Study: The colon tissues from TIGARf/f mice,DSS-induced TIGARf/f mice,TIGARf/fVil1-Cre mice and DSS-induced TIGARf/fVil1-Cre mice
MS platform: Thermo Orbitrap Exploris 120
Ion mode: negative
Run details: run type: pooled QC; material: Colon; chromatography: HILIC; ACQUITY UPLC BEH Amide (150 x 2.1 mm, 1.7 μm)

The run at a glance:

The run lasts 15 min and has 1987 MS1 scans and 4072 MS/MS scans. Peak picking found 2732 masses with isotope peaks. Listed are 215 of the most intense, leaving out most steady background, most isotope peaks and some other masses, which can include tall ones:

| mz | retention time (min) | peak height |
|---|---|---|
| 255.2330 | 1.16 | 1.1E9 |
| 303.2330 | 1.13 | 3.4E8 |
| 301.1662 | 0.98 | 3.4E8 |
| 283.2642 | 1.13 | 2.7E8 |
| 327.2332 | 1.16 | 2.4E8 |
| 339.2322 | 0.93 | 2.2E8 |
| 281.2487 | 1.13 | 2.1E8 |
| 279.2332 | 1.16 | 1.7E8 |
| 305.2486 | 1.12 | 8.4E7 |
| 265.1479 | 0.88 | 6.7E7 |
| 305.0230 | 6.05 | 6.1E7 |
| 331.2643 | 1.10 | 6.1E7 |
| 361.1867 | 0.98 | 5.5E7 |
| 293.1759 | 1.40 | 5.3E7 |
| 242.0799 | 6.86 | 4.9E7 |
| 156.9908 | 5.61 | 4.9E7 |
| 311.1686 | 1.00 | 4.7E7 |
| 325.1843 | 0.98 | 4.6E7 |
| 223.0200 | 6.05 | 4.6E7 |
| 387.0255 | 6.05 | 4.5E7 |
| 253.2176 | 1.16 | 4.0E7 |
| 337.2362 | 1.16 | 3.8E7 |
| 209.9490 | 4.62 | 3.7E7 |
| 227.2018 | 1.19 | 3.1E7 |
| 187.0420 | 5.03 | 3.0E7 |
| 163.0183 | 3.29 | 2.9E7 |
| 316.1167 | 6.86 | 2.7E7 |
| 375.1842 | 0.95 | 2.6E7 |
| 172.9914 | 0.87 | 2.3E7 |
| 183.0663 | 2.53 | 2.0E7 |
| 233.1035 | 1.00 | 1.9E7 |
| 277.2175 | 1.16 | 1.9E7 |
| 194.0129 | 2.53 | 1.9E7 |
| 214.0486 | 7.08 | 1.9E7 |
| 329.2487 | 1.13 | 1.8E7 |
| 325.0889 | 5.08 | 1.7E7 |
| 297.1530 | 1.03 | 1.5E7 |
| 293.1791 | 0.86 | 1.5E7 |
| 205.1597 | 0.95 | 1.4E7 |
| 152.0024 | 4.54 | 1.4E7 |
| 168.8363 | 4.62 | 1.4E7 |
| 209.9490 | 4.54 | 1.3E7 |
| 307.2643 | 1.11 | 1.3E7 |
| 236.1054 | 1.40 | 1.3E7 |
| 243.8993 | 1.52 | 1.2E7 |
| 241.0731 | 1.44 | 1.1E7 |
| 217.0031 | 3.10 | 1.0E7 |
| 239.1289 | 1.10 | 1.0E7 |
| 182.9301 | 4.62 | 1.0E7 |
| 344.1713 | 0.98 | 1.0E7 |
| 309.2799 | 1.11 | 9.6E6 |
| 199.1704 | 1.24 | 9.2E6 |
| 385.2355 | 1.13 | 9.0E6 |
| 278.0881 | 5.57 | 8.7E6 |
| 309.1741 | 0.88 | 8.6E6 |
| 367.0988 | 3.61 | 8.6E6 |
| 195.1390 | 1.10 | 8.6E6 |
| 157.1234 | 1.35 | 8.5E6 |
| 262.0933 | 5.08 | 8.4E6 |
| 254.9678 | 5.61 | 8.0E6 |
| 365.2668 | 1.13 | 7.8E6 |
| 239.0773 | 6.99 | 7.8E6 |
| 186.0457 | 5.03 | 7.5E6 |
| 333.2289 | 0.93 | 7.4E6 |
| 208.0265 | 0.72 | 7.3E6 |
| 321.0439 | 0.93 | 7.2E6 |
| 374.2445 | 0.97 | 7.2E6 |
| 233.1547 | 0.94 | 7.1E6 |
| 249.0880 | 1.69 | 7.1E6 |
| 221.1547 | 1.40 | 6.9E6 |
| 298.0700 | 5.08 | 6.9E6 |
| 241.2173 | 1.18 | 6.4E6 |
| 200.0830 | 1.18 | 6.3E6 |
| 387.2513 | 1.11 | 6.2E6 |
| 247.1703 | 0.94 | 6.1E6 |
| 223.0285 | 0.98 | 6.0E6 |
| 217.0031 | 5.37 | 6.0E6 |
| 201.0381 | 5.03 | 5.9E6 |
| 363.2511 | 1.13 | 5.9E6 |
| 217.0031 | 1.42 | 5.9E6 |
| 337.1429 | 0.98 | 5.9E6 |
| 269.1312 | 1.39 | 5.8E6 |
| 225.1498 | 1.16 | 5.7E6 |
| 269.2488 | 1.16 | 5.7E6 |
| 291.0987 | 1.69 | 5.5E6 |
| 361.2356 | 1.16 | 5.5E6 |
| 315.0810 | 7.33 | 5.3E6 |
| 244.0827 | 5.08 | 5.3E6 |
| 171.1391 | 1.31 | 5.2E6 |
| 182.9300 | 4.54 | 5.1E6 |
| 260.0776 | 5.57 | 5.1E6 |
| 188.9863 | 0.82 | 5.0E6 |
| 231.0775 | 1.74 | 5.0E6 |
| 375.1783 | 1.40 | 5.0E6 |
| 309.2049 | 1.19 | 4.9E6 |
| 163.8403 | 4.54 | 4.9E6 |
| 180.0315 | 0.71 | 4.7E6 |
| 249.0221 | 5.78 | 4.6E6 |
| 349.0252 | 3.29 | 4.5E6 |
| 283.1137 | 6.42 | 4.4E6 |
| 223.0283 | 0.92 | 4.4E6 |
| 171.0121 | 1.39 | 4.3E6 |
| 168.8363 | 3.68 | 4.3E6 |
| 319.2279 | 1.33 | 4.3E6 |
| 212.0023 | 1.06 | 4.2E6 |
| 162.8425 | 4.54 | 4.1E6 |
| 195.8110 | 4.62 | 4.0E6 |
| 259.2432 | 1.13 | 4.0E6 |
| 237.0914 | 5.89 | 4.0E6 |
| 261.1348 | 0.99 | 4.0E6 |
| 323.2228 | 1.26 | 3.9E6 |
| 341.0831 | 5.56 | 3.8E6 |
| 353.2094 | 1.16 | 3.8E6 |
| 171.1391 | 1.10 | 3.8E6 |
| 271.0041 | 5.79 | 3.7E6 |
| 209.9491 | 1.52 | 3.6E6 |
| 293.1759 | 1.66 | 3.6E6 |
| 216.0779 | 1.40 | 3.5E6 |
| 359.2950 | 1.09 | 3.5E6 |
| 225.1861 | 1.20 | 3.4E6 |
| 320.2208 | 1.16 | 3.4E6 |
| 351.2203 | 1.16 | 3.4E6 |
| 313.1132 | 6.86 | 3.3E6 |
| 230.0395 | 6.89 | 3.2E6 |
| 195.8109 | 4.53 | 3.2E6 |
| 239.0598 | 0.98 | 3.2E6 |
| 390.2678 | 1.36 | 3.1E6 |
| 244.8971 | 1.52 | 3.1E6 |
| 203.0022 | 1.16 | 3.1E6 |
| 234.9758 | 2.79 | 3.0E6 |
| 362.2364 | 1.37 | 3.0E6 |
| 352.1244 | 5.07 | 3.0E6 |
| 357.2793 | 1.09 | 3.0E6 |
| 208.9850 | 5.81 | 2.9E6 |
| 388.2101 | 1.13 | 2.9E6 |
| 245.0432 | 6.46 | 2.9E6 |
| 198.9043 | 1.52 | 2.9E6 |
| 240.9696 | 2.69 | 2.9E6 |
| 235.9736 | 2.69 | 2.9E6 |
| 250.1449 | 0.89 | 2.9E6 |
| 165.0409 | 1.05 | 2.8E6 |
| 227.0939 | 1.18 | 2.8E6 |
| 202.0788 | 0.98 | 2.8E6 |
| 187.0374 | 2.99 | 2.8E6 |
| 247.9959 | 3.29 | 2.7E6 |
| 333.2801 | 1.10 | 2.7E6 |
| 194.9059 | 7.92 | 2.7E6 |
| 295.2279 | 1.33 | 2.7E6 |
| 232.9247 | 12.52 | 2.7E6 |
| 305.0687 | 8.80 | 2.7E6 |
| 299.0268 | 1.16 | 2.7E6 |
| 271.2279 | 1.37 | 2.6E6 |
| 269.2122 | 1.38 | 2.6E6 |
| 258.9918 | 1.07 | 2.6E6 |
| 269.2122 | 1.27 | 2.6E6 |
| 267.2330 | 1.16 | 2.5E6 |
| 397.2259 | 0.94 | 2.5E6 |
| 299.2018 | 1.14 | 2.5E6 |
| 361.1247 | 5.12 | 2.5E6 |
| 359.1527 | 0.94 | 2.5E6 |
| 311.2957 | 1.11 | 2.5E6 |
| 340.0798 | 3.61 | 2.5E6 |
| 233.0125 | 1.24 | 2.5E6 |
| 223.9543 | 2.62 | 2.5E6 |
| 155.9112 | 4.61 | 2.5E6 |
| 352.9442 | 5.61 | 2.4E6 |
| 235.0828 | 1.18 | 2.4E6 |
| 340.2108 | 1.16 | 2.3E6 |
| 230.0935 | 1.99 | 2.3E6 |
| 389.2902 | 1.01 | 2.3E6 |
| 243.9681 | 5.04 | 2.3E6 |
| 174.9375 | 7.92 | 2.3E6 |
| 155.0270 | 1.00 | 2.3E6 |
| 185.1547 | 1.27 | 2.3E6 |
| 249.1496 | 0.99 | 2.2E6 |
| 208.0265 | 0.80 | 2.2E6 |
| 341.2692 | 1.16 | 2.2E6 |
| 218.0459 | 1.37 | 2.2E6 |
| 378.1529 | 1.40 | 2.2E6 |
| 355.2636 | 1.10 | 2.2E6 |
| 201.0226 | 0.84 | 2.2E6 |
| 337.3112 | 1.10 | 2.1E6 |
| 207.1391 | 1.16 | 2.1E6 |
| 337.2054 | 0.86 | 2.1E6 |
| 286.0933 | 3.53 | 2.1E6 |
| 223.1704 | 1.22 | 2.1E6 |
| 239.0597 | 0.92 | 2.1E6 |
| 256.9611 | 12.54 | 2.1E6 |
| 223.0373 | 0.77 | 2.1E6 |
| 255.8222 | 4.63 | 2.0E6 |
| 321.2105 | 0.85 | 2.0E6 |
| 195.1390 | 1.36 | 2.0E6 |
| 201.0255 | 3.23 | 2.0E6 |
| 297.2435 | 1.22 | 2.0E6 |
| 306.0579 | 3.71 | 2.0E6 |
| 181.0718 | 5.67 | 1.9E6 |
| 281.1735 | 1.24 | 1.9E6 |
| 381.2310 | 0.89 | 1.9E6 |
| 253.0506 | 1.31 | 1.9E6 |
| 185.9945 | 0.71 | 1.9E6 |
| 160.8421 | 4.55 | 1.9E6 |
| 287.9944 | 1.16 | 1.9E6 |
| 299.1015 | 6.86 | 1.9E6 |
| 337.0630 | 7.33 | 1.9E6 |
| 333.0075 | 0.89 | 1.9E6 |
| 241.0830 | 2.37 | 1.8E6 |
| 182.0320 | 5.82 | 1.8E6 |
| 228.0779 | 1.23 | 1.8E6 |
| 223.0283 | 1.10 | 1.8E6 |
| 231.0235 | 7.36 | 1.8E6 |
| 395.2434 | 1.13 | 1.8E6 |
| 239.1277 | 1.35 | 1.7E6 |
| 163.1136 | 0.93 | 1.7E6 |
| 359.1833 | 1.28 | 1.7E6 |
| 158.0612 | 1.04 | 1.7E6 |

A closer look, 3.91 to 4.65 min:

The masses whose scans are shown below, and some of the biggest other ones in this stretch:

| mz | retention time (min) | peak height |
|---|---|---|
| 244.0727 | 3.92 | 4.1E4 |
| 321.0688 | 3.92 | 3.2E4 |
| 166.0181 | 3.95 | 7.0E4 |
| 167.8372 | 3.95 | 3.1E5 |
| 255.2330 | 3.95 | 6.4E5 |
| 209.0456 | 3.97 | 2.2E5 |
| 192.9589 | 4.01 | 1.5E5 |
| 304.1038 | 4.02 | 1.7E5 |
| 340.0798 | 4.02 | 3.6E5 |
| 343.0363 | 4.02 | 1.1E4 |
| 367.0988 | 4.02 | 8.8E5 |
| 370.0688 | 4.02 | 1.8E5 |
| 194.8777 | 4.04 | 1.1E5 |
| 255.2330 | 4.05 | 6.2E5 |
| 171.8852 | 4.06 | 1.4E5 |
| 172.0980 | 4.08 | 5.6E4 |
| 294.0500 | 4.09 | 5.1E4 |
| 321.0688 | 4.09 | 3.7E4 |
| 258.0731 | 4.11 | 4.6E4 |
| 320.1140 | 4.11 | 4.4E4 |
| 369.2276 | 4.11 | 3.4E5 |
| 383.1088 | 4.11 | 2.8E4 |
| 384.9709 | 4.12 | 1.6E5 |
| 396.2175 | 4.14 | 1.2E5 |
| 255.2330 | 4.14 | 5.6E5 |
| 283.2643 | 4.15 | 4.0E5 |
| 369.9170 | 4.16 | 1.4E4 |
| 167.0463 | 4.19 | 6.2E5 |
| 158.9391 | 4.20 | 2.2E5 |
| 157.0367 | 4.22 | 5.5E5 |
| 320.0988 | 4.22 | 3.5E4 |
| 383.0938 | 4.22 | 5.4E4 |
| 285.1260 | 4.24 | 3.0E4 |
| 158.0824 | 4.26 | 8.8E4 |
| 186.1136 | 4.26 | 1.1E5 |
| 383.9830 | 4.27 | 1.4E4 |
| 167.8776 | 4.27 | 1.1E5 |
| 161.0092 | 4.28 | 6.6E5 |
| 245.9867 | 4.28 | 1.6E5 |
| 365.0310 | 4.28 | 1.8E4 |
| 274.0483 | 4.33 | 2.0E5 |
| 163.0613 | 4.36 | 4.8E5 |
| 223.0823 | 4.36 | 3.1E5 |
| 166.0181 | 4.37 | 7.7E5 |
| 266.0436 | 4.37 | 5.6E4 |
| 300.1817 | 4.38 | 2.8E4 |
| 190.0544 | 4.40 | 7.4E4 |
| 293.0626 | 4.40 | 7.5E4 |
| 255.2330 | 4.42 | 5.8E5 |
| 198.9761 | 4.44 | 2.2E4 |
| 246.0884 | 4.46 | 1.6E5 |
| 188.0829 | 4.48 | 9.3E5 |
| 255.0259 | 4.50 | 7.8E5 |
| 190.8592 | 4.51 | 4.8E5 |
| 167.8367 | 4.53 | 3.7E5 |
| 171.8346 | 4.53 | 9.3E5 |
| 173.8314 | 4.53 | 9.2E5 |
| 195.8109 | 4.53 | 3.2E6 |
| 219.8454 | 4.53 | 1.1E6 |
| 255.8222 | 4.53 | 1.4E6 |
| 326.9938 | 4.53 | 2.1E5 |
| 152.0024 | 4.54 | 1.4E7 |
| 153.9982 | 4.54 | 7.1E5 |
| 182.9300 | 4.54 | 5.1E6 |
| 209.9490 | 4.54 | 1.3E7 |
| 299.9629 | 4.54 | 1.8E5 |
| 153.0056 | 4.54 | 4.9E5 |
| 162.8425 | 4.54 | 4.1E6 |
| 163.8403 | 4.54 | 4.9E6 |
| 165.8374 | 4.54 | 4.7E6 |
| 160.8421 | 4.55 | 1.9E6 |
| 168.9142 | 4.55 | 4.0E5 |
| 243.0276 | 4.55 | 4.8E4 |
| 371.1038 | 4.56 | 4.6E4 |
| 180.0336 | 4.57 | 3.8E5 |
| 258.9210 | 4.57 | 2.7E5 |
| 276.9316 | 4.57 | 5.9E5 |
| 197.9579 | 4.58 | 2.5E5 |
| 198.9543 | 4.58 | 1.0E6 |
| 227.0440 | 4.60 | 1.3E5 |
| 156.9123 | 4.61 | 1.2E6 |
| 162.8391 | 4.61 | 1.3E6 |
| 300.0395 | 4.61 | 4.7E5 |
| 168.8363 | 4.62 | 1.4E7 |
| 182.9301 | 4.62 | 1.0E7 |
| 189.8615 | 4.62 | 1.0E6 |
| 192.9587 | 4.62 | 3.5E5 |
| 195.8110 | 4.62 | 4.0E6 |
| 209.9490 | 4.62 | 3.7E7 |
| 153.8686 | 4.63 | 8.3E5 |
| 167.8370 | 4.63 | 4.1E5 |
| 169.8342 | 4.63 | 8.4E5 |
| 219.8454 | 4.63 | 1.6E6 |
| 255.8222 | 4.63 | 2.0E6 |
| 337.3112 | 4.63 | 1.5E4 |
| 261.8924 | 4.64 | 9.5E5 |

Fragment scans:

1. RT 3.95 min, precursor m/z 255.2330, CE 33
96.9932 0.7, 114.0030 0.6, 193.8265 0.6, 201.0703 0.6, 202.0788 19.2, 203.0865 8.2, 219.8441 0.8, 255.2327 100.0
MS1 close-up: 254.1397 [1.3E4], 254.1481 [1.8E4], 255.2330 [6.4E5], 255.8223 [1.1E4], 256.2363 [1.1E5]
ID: Likely formula C16H32O2 ([M-H]-, ion C16H31O2-).

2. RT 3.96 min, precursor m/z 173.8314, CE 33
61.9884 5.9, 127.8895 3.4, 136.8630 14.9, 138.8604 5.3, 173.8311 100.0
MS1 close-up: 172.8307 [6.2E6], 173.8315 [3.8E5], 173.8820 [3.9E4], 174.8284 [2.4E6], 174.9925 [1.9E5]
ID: Likely inorganic or metal-containing ion.

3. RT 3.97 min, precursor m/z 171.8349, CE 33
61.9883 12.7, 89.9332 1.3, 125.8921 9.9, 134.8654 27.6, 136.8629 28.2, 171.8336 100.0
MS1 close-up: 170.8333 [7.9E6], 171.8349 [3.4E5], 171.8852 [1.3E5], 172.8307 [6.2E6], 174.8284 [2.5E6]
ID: Likely inorganic or metal-containing ion.

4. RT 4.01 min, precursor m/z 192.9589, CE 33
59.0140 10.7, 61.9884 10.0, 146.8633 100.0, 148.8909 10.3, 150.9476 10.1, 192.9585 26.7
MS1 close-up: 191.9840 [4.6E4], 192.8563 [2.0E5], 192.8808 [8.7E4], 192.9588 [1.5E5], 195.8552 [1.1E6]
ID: Likely inorganic or metal-containing ion. The spectrum may be mixed.

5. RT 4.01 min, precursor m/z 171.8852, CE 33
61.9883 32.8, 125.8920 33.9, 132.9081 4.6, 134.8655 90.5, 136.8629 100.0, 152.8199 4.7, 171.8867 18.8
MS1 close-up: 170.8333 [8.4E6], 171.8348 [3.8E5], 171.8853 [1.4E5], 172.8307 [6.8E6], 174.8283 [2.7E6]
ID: Likely inorganic or metal-containing ion. The spectrum may be mixed.

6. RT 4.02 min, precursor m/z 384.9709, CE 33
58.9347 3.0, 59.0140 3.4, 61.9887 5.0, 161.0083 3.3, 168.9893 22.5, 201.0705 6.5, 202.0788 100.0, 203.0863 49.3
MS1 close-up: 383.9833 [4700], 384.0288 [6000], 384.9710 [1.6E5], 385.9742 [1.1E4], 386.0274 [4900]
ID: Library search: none. Candidate ion formulas, none certain: C16H11Cl2O5S- 0.22.

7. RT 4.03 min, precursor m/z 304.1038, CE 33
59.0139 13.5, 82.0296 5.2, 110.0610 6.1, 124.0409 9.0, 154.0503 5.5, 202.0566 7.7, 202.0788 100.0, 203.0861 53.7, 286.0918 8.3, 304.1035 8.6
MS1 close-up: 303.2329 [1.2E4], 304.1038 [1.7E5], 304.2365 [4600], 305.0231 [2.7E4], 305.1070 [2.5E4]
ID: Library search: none. No formula scored well. Small ions: 110.0610 C6H8NO-, 82.0296 C4H4NO-, 59.0139 C2H3O2-.

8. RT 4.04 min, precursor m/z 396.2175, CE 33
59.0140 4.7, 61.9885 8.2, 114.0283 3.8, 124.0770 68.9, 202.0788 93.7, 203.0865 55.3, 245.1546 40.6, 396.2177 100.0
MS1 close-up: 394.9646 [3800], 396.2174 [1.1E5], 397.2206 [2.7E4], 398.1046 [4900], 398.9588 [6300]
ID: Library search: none. Candidate ion formulas, none certain: C24H30NO4- 0.86. If right, neutral C24H31NO4, [M-H]-. Assuming C24H30NO4-: peaks explained: 245.1546 C16H21O2-, 124.0770 C7H10NO-, 59.0140 C2H3O2-.

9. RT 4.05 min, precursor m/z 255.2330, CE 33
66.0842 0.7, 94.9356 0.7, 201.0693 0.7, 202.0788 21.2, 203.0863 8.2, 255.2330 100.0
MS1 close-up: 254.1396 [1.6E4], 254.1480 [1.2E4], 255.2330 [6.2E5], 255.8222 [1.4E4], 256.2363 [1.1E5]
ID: Likely formula C16H32O2 ([M-H]-, ion C16H31O2-).

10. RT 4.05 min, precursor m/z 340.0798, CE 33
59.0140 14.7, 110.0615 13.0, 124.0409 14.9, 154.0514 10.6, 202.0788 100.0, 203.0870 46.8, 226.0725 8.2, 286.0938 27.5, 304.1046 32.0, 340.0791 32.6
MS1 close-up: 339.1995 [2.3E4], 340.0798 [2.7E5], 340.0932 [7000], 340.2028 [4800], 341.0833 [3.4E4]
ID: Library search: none. No formula scored well. Small ions: 154.0514 C7H8NO3-, 110.0615 C6H8NO-, 59.0140 C2H3O2-.

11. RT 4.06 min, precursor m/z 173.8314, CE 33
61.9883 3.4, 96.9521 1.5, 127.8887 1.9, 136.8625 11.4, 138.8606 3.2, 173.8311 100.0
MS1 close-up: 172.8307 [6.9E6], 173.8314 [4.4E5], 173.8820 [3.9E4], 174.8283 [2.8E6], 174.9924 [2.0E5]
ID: Likely inorganic or metal-containing ion.

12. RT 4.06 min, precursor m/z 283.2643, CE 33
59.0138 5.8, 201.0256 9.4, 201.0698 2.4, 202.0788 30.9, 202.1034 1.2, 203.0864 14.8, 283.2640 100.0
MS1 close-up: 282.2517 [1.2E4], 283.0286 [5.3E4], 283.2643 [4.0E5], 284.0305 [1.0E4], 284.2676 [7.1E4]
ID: Likely formula C18H36O2 ([M-H]-, ion C18H35O2-).

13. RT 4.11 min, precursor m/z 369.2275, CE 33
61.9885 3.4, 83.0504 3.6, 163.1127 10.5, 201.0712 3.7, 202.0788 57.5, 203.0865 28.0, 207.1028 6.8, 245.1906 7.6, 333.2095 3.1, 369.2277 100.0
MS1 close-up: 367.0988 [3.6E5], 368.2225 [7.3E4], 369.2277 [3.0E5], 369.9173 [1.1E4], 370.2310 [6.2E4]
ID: The ion is C20H33O6-.

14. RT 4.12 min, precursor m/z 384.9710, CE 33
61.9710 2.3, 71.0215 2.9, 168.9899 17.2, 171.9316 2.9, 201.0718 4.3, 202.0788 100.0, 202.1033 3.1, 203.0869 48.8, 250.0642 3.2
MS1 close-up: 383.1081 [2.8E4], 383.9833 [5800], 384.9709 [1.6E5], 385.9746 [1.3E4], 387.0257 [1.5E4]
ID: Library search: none. Candidate ion formulas, none certain: C16H11Cl2O5S- 0.17.

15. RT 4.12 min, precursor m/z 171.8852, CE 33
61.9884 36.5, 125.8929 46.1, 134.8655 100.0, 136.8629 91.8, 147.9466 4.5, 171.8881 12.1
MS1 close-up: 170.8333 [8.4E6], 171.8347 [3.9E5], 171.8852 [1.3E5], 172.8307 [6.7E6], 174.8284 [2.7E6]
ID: Likely inorganic or metal-containing ion. The spectrum may be mixed.

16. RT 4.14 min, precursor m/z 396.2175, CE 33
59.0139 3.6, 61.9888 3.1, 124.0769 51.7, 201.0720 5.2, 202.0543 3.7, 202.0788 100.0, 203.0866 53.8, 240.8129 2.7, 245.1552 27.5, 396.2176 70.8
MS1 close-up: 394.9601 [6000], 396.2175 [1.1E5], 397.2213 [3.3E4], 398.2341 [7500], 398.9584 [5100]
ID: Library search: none. Candidate ion formulas, none certain: C24H30NO4- 0.81. If right, neutral C24H31NO4, [M-H]-. Assuming C24H30NO4-: peaks explained: 245.1552 C16H21O2-, 124.0769 C7H10NO-.

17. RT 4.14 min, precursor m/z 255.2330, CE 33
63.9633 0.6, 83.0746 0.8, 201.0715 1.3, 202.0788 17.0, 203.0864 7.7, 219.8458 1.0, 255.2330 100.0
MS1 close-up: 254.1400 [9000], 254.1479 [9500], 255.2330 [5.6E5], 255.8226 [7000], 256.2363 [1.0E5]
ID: Likely formula C16H32O2 ([M-H]-, ion C16H31O2-).

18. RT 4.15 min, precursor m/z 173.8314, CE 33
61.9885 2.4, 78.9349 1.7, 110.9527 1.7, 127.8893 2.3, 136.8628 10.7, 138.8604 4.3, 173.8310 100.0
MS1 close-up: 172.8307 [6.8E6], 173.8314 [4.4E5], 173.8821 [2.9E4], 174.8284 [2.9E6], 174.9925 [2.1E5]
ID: Likely inorganic or metal-containing ion.

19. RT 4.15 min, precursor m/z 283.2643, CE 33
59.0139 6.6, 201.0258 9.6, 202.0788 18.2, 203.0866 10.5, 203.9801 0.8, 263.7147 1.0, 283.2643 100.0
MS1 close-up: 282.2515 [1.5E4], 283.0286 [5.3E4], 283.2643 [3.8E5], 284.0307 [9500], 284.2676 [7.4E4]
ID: Likely formula C18H36O2 ([M-H]-, ion C18H35O2-).

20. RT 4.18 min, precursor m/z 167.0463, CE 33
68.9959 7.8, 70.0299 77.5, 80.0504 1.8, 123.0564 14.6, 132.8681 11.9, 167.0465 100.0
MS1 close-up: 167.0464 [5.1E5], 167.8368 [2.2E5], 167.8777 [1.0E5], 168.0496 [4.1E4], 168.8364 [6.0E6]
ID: Likely formula C7H8N2O3 ([M-H]-, ion C7H7N2O3-).
Structure candidates for C7H8N2O3 [M-H]-, most likely first: 4-(2-cyanoethylamino)-4-oxobut-2-enoic acid, N#CCCNC(=O)C=CC(=O)O (21%); N-(prop-2-enoylcarbamoyl)prop-2-enamide, C=CC(=O)NC(=O)NC(=O)C=C (5%); none of these (74%)
Peaks: m/z 70.0299 C3H4NO- (loss of C4H3NO2); m/z 123.0564 C6H7N2O- (loss of CO2); m/z 167.0465 C7H7N2O3- (precursor)

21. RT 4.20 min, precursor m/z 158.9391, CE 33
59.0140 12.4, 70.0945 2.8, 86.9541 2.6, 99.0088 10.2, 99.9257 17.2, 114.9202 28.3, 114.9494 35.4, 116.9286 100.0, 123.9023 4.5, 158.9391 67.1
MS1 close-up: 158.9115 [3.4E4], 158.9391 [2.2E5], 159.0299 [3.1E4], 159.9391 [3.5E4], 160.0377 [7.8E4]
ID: Likely inorganic or metal-containing ion.

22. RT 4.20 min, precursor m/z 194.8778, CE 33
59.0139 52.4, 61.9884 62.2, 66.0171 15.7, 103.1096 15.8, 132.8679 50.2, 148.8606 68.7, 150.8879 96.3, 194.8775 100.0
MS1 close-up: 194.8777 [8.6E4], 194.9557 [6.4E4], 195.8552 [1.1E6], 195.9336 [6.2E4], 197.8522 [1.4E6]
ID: Likely inorganic or metal-containing ion. The spectrum may be mixed.

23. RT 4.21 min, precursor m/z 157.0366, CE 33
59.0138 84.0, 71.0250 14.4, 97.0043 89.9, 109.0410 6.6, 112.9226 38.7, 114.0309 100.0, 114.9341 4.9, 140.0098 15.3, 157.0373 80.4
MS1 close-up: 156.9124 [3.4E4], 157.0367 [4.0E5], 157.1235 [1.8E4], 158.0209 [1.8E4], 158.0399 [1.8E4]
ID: [M-H]- of C4H6N4O3, probably Allantoin, NC(=O)NC1N=C(O)N=C1O.
Structure candidates for C4H6N4O3 [M-H]-, most likely first: Allantoin, NC(=O)NC1N=C(O)N=C1O (80%); (5-hydroxy-2-oxo-1H-imidazol-3-yl)urea, NC(=O)Nn1cc(O)[nH]c1=O (3%); none of these (17%)
Peaks: m/z 59.0138 C2H3O2- (loss of C2H2N4O); m/z 71.0250 C2H3N2O- (loss of C2H2N2O2); m/z 97.0043 C3HN2O2- (loss of CH4N2O); m/z 114.0309 C3H4N3O2- (loss of HNCO); m/z 140.0098 C4H2N3O3- (loss of NH3); m/z 157.0373 C4H5N4O3- (precursor)

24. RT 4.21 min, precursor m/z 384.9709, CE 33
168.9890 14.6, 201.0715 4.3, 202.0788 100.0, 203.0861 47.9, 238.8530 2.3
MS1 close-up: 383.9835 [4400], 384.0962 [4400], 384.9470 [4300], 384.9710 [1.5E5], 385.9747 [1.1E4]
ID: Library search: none. Candidate ion formulas, none certain: C16H11Cl2O5S- 0.16.

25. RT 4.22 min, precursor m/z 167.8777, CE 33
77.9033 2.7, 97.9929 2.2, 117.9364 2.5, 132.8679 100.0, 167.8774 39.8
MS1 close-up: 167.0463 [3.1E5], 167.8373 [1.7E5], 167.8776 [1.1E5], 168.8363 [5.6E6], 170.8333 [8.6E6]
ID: Likely inorganic or metal-containing ion. The spectrum may be mixed.

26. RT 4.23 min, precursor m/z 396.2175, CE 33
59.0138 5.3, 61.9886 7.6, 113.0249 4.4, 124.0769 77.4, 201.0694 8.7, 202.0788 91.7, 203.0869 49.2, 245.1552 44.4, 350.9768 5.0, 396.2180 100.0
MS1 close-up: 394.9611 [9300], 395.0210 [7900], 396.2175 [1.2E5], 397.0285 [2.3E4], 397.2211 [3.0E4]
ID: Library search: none. Candidate ion formulas, none certain: C24H30NO4- 0.83. If right, neutral C24H31NO4, [M-H]-. Assuming C24H30NO4-: assigned product ions: 245.1552 C16H21O2-, 124.0769 C7H10NO-, 113.0249 C5H5O3-, 59.0138 C2H3O2-.

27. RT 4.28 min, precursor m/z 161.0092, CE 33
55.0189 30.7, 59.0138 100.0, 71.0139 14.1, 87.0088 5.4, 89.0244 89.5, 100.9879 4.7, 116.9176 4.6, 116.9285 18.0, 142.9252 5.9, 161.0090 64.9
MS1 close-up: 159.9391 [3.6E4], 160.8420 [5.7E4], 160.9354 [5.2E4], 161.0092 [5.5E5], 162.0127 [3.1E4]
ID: The ion is C5H5O6-.
Peaks: m/z 55.0189 C3H3O-; m/z 59.0138 C2H3O2-; m/z 71.0139 C3H3O2- (loss of C2H2O4); m/z 87.0088 C3H3O3- (loss of C2H2O3); m/z 89.0244 C3H5O3- (loss of C2O3); m/z 100.9879 C3HO4- (loss of C2H4O2); m/z 161.0090 C5H5O6- (precursor)

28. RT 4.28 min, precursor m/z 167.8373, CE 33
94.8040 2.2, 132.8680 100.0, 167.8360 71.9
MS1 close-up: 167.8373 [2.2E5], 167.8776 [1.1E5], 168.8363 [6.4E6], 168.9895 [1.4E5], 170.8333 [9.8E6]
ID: Likely inorganic or metal-containing ion. A better scan would help confirm this.

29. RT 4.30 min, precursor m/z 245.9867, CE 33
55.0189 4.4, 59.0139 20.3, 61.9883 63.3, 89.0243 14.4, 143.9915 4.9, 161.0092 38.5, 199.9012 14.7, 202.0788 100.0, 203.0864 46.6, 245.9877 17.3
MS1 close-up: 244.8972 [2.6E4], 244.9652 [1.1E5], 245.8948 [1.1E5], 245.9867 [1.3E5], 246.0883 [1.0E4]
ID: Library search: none. No formula scored well. The spectrum may be mixed.

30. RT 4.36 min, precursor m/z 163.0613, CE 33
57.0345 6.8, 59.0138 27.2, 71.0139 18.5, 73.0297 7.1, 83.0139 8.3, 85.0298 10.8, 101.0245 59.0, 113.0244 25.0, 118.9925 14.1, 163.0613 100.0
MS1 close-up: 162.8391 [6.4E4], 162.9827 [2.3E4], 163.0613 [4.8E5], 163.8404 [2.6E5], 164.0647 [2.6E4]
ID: The ion is C6H11O5-.
Peaks: m/z 57.0345 C3H5O-; m/z 59.0138 C2H3O2-; m/z 71.0139 C3H3O2- (loss of C3H8O3); m/z 73.0297 C3H5O2- (loss of C3H6O3); m/z 83.0139 C4H3O2-; m/z 85.0298 C4H5O2- (loss of C2H6O3); m/z 101.0245 C4H5O3- (loss of C2H6O2); m/z 113.0244 C5H5O3-; m/z 163.0613 C6H11O5- (precursor)

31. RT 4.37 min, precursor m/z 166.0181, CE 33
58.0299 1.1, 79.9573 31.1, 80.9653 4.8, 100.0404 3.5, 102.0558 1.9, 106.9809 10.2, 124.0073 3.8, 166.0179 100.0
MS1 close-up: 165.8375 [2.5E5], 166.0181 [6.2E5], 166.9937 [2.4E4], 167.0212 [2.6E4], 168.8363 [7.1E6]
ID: Likely inorganic or metal-containing ion.

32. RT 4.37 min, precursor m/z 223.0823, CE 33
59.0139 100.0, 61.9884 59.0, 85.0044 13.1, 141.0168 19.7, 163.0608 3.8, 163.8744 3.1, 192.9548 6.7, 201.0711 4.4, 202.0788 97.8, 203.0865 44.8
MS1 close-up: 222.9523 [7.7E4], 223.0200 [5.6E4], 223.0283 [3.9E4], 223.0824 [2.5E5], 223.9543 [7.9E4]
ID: The ion is C8H15O7-. Another ion of the same compound would help confirm this. Some main peaks are unassigned, so the spectrum may be mixed. The spectrum may be mixed.

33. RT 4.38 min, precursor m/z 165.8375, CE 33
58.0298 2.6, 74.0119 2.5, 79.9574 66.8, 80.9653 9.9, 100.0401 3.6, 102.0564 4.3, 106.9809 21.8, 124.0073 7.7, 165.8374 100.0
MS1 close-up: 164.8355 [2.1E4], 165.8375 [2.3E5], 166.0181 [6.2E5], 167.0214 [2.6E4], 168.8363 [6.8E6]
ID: Likely inorganic or metal-containing ion. The spectrum may be mixed.

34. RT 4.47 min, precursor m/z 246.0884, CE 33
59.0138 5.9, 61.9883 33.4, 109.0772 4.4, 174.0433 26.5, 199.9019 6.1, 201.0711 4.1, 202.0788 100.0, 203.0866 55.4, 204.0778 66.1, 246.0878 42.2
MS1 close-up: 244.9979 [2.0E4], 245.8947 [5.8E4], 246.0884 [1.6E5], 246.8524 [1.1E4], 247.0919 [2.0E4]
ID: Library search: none. No formula scored well. Precursor loses C2H2O to 204.0778. Small ions: 59.0138 C2H3O2-.

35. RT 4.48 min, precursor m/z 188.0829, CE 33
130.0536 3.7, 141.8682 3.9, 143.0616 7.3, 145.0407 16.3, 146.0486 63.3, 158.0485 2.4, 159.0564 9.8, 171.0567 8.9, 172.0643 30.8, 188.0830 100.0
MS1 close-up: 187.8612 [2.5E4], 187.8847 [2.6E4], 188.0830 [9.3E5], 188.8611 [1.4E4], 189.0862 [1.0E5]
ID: Likely formula C10H11N3O ([M-H]-, ion C10H10N3O-).
Structure candidates for C10H11N3O [M-H]-, most likely first: 5-(3-aminoprop-1-enyl)-1,3-dihydrobenzimidazol-2-one, NCC=Cc1ccc2[nH]c(=O)[nH]c2c1 (10%); NC1Cc2cccc3[nH]c(=O)n(c23)C1 (4%); none of these (86%)
Peaks: m/z 143.0616 C9H7N2- (loss of CH3NO); m/z 145.0407 C8H5N2O- (loss of C2H5N); m/z 146.0486 C8H6N2O-•; m/z 159.0564 C9H7N2O- (loss of CH3N); m/z 171.0567 C10H7N2O- (loss of NH3); m/z 172.0643 C10H8N2O-•; m/z 188.0830 C10H10N3O- (precursor)

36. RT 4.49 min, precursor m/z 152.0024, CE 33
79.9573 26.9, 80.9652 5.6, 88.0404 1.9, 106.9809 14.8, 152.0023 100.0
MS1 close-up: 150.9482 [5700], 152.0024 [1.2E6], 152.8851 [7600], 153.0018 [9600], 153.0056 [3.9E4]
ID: The ion is C3H6NO4S-.
Peaks: m/z 80.9652 HO3S- (loss of C3H5NO); m/z 88.0404 C3H6NO2- (loss of O2S); m/z 106.9809 C2H3O3S- (loss of CH3NO); m/z 152.0023 C3H6NO4S- (precursor)

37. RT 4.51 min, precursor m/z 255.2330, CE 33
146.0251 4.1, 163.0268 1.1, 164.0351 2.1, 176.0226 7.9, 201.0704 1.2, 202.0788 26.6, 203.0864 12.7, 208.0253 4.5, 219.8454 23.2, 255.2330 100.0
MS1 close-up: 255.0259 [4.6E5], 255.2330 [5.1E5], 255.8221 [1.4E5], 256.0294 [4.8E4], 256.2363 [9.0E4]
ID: Likely formula C16H32O2 ([M-H]-, ion C16H31O2-). The spectrum may be mixed.

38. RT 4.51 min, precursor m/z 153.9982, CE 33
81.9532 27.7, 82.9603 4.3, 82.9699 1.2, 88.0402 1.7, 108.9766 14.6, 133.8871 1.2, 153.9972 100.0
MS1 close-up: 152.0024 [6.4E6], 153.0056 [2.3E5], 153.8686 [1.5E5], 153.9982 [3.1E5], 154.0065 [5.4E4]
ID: Likely inorganic or metal-containing ion.

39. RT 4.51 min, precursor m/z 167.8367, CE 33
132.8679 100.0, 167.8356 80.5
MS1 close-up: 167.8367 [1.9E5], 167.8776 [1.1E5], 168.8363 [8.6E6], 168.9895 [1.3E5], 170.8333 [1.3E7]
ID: Likely inorganic or metal-containing ion. A better scan would help confirm this.

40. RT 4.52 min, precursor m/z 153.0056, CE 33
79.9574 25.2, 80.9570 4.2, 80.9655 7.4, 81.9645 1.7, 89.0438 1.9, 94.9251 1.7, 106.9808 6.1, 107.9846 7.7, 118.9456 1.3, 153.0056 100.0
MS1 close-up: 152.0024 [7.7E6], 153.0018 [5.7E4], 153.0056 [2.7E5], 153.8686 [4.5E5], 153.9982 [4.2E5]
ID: Likely formula C3H7NO4S ([M-H]-, ion C3H6NO4S-). What was isolated is the M+1 isotope of that ion.

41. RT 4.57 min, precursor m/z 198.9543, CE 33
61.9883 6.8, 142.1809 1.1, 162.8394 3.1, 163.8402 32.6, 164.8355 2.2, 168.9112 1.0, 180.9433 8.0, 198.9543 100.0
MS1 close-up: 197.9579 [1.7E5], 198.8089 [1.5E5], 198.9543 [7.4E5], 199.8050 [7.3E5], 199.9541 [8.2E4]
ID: Likely inorganic or metal-containing ion.

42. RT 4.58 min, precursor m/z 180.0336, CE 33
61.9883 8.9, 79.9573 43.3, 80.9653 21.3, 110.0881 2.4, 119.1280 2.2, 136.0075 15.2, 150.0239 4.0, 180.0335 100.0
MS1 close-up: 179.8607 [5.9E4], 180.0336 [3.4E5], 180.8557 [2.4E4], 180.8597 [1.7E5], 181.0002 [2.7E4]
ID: The ion is best explained as C5H10NO4S-.
Peaks: m/z 80.9653 HO3S- (loss of C5H9NO); m/z 136.0075 C3H6NO3S- (loss of C2H4O); m/z 150.0239 C4H8NO3S- (loss of CH2O); m/z 180.0335 C5H10NO4S- (precursor)

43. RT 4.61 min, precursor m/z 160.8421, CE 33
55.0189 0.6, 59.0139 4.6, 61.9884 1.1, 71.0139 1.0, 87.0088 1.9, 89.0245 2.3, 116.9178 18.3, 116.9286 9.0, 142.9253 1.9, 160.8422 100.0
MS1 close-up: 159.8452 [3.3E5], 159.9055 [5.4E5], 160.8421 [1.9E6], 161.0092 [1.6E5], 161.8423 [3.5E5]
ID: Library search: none. No formula scored well.

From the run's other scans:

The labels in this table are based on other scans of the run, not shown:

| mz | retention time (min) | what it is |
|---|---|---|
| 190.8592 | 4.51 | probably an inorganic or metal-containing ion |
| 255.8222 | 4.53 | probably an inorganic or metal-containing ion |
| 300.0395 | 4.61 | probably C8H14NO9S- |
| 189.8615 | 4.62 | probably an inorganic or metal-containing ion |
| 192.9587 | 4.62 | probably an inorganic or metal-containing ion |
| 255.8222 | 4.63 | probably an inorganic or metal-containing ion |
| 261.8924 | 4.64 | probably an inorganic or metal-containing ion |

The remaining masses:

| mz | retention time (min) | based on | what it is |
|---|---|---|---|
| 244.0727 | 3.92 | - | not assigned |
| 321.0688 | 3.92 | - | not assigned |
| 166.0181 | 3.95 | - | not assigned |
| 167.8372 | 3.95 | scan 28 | probably an inorganic or metal-containing ion |
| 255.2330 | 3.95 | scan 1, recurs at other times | probably C16H32O2 [M-H]- (perhaps background, or a peak's tail) |
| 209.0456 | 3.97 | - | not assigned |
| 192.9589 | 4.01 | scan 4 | probably an inorganic or metal-containing ion |
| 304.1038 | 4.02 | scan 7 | not assigned |
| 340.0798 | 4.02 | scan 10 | not assigned |
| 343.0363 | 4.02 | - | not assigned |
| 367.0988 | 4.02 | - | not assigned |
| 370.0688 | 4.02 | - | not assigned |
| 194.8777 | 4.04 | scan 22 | probably an inorganic or metal-containing ion |
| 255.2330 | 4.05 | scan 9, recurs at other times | probably C16H32O2 [M-H]- (perhaps background, or a peak's tail) |
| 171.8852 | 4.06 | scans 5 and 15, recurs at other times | probably an inorganic or metal-containing ion (perhaps background, or a peak's tail) |
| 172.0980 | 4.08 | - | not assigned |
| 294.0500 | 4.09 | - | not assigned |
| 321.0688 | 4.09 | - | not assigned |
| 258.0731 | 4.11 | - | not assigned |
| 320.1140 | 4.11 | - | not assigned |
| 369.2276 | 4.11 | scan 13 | probably C20H33O6- |
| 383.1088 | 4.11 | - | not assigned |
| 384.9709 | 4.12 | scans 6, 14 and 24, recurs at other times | not assigned (perhaps background, or a peak's tail) |
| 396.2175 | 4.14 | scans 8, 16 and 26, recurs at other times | not assigned (perhaps background, or a peak's tail) |
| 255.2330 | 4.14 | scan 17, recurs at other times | probably C16H32O2 [M-H]- (perhaps background, or a peak's tail) |
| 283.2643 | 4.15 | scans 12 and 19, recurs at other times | probably C18H36O2 [M-H]- (perhaps background, or a peak's tail) |
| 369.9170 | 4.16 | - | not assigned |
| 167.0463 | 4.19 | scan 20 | probably C7H8N2O3 [M-H]- |
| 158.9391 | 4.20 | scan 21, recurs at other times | probably an inorganic or metal-containing ion (perhaps background, or a peak's tail) |
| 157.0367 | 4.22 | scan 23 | likely Allantoin, C4H6N4O3 [M-H]- |
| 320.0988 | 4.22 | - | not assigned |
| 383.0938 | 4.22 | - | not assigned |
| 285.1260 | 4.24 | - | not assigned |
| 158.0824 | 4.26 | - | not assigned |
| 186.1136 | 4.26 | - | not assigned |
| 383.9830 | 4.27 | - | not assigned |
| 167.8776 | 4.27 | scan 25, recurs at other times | probably an inorganic or metal-containing ion (perhaps background, or a peak's tail) |
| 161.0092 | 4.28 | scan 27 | C5H5O6- |
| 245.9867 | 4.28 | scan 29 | not assigned |
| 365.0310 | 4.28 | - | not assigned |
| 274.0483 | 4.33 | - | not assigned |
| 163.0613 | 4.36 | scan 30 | C6H11O5- |
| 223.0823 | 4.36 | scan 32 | probably C8H15O7- (the spectrum may be mixed) |
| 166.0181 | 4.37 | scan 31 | probably an inorganic or metal-containing ion |
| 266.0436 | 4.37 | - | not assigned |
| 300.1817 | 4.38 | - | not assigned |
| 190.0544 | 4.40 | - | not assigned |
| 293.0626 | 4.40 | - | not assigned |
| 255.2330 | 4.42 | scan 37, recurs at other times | probably C16H32O2 [M-H]- (the spectrum may be mixed) (perhaps background, or a peak's tail) |
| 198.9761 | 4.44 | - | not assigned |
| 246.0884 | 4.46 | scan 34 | not assigned |
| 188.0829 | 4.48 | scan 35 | probably C10H11N3O [M-H]- |
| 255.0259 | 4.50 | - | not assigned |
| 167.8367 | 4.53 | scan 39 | probably an inorganic or metal-containing ion |
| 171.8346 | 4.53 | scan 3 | probably an inorganic or metal-containing ion |
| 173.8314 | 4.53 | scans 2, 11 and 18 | probably an inorganic or metal-containing ion |
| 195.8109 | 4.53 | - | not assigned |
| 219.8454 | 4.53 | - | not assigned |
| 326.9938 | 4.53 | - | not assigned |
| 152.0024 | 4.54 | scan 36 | C3H6NO4S- |
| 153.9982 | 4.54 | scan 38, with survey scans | probably an isotope peak of 152.0024 |
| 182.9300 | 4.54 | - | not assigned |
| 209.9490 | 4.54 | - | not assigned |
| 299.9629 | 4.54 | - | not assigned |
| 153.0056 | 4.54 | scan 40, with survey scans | probably an isotope peak of 152.0024 |
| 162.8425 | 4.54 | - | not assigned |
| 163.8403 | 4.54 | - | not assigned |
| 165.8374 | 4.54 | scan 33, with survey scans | probably an isotope peak of 163.8403 |
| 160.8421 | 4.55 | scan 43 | not assigned |
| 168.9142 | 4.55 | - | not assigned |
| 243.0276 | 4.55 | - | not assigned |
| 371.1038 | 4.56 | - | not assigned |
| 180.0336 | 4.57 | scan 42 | C5H10NO4S- |
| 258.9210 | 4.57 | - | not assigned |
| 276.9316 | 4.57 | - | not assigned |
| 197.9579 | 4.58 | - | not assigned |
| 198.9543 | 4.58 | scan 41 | probably an inorganic or metal-containing ion |
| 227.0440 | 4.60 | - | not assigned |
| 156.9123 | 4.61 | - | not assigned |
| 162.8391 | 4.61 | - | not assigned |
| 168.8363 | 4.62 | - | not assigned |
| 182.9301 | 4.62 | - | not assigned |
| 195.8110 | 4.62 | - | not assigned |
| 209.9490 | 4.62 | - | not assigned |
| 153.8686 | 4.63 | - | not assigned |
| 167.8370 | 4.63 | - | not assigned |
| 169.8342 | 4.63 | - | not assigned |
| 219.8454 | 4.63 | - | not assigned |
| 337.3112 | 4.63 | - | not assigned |